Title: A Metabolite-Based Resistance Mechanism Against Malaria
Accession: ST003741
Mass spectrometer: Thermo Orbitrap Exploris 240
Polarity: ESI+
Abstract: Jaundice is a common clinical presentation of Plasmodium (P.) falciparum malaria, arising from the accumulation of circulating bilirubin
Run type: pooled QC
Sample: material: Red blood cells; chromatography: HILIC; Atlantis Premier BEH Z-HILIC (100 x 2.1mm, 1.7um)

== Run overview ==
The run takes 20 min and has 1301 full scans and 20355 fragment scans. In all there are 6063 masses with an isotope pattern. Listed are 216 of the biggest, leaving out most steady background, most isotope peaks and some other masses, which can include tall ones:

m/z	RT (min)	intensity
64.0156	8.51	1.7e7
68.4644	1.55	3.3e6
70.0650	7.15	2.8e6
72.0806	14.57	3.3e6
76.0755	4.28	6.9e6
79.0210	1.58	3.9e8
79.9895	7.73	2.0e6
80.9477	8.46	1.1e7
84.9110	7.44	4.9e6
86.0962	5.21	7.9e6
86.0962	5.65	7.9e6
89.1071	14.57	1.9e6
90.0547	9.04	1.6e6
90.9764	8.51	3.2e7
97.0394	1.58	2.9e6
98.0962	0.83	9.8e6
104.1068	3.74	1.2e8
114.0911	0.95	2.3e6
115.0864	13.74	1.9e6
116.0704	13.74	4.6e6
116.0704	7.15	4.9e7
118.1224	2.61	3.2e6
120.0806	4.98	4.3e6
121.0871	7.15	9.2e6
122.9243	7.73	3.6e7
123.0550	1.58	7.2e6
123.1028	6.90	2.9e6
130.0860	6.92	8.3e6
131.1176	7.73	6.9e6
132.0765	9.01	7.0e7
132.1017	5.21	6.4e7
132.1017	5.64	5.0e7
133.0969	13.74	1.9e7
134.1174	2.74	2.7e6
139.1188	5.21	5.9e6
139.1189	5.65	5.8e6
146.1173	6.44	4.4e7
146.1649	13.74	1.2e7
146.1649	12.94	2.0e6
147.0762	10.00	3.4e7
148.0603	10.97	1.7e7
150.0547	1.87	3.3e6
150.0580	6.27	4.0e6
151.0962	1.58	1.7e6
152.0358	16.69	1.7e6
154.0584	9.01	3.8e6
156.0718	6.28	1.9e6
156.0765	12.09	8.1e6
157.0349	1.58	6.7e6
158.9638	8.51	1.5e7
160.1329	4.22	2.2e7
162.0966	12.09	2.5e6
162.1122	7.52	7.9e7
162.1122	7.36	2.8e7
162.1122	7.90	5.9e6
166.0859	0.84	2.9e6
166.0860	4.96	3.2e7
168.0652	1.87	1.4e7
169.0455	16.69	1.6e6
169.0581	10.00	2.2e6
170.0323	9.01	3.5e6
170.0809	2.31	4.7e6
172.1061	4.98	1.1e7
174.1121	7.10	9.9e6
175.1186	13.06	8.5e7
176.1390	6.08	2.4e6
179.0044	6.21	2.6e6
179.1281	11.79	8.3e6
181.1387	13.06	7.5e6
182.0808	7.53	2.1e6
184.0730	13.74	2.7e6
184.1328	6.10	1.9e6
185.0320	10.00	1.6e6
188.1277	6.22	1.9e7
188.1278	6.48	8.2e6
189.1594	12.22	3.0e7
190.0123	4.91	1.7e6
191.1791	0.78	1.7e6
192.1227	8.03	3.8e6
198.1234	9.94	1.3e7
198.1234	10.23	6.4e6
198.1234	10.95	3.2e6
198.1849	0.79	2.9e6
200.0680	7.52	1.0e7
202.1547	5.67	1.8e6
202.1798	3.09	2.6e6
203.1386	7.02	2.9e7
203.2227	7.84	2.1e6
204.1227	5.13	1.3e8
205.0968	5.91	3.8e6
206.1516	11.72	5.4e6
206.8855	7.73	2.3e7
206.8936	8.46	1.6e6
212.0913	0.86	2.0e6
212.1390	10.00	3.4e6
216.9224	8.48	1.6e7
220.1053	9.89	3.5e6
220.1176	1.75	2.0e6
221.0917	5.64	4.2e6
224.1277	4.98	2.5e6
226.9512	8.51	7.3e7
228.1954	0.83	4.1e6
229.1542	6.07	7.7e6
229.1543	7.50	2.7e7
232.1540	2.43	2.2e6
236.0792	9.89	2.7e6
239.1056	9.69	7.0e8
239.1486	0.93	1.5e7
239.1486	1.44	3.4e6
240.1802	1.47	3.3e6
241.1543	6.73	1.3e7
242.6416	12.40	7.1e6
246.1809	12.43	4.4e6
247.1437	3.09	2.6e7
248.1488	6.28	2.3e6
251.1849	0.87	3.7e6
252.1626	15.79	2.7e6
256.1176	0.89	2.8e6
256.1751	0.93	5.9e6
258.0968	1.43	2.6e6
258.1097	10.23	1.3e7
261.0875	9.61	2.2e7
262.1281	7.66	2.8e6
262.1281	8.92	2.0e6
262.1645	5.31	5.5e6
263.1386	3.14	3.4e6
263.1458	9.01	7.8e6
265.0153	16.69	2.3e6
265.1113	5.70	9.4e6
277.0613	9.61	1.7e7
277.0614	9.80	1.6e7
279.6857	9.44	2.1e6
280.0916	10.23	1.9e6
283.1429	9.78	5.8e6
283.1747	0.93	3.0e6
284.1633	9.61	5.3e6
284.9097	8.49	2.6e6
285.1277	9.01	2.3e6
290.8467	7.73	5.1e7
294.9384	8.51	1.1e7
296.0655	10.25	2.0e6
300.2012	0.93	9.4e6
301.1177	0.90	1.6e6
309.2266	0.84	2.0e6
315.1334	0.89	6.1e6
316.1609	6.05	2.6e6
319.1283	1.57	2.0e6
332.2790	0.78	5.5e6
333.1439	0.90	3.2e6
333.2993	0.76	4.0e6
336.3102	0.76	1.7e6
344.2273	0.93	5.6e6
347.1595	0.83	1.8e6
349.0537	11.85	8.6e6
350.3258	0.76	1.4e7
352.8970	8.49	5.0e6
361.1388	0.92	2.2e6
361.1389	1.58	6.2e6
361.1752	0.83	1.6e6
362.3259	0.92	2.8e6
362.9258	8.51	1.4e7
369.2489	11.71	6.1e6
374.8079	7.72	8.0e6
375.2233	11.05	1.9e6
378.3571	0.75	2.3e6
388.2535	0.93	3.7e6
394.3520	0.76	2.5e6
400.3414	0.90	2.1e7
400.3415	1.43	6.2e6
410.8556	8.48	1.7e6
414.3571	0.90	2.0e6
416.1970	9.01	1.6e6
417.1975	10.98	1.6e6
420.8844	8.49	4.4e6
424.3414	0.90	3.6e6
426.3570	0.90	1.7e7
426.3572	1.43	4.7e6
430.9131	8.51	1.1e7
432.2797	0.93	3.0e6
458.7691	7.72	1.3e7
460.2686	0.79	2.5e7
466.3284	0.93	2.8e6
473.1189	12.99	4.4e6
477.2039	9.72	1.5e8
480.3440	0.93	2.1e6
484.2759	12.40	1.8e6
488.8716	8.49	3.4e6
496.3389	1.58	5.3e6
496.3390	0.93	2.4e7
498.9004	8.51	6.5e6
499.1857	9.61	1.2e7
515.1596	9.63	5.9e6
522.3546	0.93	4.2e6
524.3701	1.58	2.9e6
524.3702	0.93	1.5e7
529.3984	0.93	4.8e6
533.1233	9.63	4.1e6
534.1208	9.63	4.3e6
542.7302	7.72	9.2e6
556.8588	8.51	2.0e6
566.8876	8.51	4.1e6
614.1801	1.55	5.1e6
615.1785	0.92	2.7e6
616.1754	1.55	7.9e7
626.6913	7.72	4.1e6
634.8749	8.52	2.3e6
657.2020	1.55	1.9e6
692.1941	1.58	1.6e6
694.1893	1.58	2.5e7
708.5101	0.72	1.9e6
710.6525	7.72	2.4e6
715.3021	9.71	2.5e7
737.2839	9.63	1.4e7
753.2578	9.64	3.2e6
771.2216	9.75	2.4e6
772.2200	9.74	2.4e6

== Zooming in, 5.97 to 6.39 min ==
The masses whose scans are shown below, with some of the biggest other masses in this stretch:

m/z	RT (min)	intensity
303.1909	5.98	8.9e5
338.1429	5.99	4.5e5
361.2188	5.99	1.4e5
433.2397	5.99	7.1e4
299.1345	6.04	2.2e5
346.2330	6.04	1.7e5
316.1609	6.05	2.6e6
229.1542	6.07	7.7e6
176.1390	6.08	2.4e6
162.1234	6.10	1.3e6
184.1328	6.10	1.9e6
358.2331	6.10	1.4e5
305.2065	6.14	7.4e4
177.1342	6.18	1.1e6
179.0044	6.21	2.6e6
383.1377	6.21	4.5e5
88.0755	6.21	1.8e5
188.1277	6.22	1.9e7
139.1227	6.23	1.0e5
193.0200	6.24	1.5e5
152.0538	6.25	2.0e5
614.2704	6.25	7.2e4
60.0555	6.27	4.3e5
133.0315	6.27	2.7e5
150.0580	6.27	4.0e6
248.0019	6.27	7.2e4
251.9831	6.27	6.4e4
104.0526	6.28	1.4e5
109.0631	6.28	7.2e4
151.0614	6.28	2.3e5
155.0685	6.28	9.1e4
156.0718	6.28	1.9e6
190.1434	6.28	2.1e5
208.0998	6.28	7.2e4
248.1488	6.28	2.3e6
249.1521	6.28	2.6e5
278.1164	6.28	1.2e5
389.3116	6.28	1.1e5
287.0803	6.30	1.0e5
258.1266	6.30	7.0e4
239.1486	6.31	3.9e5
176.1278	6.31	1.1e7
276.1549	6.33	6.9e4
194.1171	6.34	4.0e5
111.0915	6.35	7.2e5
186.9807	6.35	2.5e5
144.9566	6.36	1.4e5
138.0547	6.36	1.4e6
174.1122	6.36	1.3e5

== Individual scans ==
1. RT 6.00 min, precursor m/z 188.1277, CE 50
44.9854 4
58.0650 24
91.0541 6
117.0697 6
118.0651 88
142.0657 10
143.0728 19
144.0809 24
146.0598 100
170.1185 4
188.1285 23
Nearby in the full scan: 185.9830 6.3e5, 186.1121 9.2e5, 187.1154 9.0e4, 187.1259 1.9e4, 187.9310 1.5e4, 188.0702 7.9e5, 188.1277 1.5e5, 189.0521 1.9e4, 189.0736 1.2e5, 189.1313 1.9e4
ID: Ion formula probably C9H18NO3+. The spectrum may be mixed.

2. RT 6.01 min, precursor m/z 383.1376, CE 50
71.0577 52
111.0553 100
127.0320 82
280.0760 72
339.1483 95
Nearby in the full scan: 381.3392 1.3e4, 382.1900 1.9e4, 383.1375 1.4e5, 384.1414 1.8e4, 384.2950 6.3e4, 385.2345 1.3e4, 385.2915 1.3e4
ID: Ion formula probably C16H23N4O5S+. (p = 0.68).
Peaks:
339.1483 C15H23N4O3S+ (loss of CO2)
280.0760 C14H16O4S+•
127.0320 C5H7N2S+
111.0553 C5H7N2O+
Possible structures for C16H22N4O5S [M+H]+ (probability):
CC(O)C1C(=O)N2C(C(=O)O)=C(SC3CC(C(=O)N(C)C)N=C3N)CC12 15%
CC(O)C1C(=O)N2C(C(=O)O)=C(SC3CN(C(=N)CC(N)=O)C3)C(C)C12 6%
CNC(=O)C1CC(SC2=C(C(=O)O)N3C(=O)C(C(C)O)C3C2C)C(N)=N1 3%
something else 76%

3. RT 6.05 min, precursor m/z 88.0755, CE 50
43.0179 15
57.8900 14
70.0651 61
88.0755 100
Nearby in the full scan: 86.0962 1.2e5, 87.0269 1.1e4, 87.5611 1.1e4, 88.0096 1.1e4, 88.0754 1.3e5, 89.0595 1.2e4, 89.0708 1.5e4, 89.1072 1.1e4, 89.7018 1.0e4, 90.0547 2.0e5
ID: Ion C4H10NO+, likely [M+H]+ of C4H9NO; structure open. (p = 0.85).
Peaks:
88.0755 C4H10NO+ (precursor)
70.0651 C4H8N+ (loss of H2O)
43.0179 C2H3O+ (loss of C2H7N)
Possible structures for C4H9NO [M+H]+ (probability):
2-(1-Aziridinyl)ethanol, OCCN1CC1 32%
something else 68%

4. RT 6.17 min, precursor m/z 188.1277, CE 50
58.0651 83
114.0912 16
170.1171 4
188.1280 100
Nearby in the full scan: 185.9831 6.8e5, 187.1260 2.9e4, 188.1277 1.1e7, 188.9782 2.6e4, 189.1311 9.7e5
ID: The ion is C9H18NO3+. (p = 0.99).
Peaks:
188.1280 C9H18NO3+ (precursor)
170.1171 C9H16NO2+ (loss of H2O)
114.0912 C6H12NO+ (loss of C3H6O2)
58.0651 C3H8N+

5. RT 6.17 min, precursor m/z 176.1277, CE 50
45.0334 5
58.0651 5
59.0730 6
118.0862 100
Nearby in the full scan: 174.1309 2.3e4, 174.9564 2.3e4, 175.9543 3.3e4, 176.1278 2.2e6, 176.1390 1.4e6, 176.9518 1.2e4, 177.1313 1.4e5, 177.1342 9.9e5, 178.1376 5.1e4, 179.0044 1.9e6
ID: The ion is C8H18NO3+. (p = 0.99).
Peaks:
118.0862 C5H12NO2+ (loss of C3H6O)
58.0651 C3H8N+
45.0334 C2H5O+

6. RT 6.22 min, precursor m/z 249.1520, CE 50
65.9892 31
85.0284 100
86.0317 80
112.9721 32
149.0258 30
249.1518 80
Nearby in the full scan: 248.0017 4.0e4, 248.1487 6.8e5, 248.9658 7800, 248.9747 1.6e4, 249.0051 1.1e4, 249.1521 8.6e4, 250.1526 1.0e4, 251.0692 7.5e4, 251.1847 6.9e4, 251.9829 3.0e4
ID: The ion is C11H22NO5+. The selected precursor is its M+1 isotope peak.

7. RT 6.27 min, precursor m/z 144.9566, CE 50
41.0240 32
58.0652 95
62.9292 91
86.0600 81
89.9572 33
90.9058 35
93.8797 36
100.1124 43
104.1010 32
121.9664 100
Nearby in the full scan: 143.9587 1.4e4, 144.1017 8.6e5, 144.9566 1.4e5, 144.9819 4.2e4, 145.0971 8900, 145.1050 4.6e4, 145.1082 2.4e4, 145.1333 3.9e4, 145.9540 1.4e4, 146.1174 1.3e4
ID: Likely inorganic or metal-containing ion. This scan alone may not settle the call. (p = 0.78) The spectrum may be mixed.

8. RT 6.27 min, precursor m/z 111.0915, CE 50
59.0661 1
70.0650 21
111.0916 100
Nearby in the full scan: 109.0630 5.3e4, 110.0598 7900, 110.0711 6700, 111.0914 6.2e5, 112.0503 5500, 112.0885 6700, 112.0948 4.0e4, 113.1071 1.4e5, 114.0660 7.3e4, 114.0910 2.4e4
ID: The ion is C6H11N2+. This scan alone may not settle the call. (p = 0.97).
Peaks:
111.0916 C6H11N2+ (precursor)
70.0650 C4H8N+ (loss of C2H3N)

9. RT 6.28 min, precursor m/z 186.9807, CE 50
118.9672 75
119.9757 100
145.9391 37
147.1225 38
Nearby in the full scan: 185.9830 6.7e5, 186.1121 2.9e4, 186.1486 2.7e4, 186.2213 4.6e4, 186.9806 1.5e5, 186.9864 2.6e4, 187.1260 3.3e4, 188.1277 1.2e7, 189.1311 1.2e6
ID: Likely inorganic or metal-containing ion. (p = 0.65)

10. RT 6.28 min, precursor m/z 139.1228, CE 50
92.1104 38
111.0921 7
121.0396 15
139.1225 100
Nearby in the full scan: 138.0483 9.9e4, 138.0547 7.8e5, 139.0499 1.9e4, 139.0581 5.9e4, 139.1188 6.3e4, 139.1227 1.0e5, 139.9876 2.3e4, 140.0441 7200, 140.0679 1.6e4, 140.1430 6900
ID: The ion is C8H15N2+. This scan alone may not settle the call. The spectrum may be mixed.

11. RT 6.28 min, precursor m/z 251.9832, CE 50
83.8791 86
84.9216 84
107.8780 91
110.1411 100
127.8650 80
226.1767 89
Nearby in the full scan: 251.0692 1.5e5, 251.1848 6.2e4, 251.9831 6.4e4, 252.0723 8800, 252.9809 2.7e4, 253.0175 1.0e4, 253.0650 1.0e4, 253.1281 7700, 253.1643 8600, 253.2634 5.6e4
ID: Likely inorganic or metal-containing ion. (p = 0.65)

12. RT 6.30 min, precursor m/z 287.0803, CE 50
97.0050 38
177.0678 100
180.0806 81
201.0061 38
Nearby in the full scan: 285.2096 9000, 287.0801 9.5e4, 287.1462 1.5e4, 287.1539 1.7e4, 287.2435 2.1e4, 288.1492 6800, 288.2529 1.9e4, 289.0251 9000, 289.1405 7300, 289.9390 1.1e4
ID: [M+H]+ of C9H20O6P2; best candidate, uncertain: CCC1(COP(C)(=O)OC)COP(C)(=O)OC1. This scan alone may not settle the call. (p = 0.66).
Peaks:
177.0678 C7H14O3P+
97.0050 CH6O3P+
Possible structures for C9H20O6P2 [M+H]+ (probability):
CCC1(COP(C)(=O)OC)COP(C)(=O)OC1 66%
something else 34%

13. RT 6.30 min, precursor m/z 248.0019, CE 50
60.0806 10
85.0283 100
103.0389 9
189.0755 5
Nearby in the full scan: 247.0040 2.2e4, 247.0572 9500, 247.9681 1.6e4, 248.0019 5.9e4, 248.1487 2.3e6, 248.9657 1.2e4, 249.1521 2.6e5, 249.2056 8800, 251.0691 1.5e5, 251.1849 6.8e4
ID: Tentative formulas, best first: C6H11NNaO4S2+, score 0.21. The spectrum may be mixed.

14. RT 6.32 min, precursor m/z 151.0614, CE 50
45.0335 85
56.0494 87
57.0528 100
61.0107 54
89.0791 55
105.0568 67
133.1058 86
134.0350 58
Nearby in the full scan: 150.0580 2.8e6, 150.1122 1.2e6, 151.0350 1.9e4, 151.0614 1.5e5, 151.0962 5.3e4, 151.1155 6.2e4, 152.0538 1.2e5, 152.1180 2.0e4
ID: The ion is C5H12NO2S+. The selected precursor is its M+1 isotope peak. The spectrum may be mixed.

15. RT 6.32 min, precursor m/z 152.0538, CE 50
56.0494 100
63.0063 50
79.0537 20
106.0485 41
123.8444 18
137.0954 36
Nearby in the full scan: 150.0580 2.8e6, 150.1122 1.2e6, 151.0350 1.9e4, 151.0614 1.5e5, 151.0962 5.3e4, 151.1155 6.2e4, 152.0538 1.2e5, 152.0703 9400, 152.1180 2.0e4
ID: Mass differences fit CH2O2 to 106.0485.

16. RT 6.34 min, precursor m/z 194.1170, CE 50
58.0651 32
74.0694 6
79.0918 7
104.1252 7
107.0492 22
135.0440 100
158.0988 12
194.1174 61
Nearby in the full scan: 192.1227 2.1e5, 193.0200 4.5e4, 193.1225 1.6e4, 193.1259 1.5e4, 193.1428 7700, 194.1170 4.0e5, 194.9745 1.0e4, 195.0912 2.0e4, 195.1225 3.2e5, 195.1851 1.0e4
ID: Mass differences fit C3H9N to 135.0440.

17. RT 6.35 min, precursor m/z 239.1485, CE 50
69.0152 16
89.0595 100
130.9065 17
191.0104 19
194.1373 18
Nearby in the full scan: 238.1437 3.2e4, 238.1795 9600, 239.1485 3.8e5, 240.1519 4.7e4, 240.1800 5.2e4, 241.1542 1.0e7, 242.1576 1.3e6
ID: [M+H]+ of C10H22O6; best candidate, uncertain: pentaethylene glycol, OCCOCCOCCOCCOCCO. (p = 0.52).
Peaks:
89.0595 C4H9O2+
Possible structures for C10H22O6 [M+H]+ (probability):
pentaethylene glycol, OCCOCCOCCOCCOCCO 52%
something else 48%

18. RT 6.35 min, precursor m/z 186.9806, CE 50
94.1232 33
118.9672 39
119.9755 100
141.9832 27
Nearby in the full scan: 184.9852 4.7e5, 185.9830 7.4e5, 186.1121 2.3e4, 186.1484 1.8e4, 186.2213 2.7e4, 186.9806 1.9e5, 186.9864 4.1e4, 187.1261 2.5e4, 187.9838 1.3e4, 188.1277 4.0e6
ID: Likely inorganic or metal-containing ion. (p = 0.65)

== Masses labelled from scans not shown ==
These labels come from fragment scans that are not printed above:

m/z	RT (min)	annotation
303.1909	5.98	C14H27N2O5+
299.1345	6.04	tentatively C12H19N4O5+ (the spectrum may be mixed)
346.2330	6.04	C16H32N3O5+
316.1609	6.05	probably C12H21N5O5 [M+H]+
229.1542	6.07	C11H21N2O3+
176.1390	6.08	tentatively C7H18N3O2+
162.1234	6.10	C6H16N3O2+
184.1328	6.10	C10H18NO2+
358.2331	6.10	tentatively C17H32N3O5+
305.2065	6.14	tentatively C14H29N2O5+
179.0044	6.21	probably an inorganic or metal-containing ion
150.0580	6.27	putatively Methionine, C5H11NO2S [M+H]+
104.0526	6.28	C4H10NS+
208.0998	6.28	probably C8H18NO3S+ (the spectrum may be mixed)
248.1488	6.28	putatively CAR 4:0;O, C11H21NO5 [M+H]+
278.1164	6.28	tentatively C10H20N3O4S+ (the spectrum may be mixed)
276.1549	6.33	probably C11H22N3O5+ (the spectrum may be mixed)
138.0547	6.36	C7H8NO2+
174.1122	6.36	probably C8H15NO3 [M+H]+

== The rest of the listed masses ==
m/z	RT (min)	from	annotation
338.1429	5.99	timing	probably [M+Na]+ of the molecule that gives 316.1609 (C12H21N5O5)
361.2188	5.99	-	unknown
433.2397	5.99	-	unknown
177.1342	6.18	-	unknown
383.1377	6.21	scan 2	tentatively C16H23N4O5S+
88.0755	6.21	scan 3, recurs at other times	probably C4H9NO [M+H]+ (perhaps background, or a peak's tail)
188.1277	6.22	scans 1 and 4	tentatively C9H18NO3+ (the spectrum may be mixed)
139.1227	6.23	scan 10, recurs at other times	probably C8H15N2+ (the spectrum may be mixed) (perhaps background, or a peak's tail)
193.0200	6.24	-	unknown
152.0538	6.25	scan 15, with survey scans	probably an isotope peak of 150.0580
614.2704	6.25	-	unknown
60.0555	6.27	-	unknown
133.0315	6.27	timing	probably [M+H-NH3]+ of the molecule that gives 150.0580 (putatively Methionine)
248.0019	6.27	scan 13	unknown
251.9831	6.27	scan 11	probably an inorganic or metal-containing ion
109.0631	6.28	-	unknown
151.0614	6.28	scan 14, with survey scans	probably an isotope peak of 150.0580
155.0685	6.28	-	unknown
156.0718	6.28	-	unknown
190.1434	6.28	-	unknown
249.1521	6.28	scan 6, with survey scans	probably an isotope peak of 248.1488
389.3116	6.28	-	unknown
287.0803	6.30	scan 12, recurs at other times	tentatively CCC1(COP(C)(=O)OC)COP(C)(=O)OC1, C9H20O6P2 [M+H]+, usually a lab contaminant (perhaps background, or a peak's tail)
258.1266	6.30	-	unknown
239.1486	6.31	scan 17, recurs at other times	tentatively pentaethylene glycol, C10H22O6 [M+H]+, usually a lab contaminant (perhaps background, or a peak's tail)
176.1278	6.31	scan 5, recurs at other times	C8H18NO3+ (perhaps background, or a peak's tail)
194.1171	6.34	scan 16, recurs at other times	unknown (perhaps background, or a peak's tail)
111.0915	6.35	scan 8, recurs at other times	probably C6H11N2+ (perhaps background, or a peak's tail)
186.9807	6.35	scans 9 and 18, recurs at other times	probably an inorganic or metal-containing ion (perhaps background, or a peak's tail)
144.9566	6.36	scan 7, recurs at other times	probably an inorganic or metal-containing ion (perhaps background, or a peak's tail)

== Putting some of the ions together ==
- At 6.05 min, 2 masses probably come from one molecule, C12H21N5O5: 316.1609 [M+H]+ and 338.1429 [M+Na]+.
- At 6.27 min, 2 masses probably come from one molecule, putatively Methionine (C5H11NO2S): 150.0580 [M+H]+ and 133.0315 [M+H-NH3]+.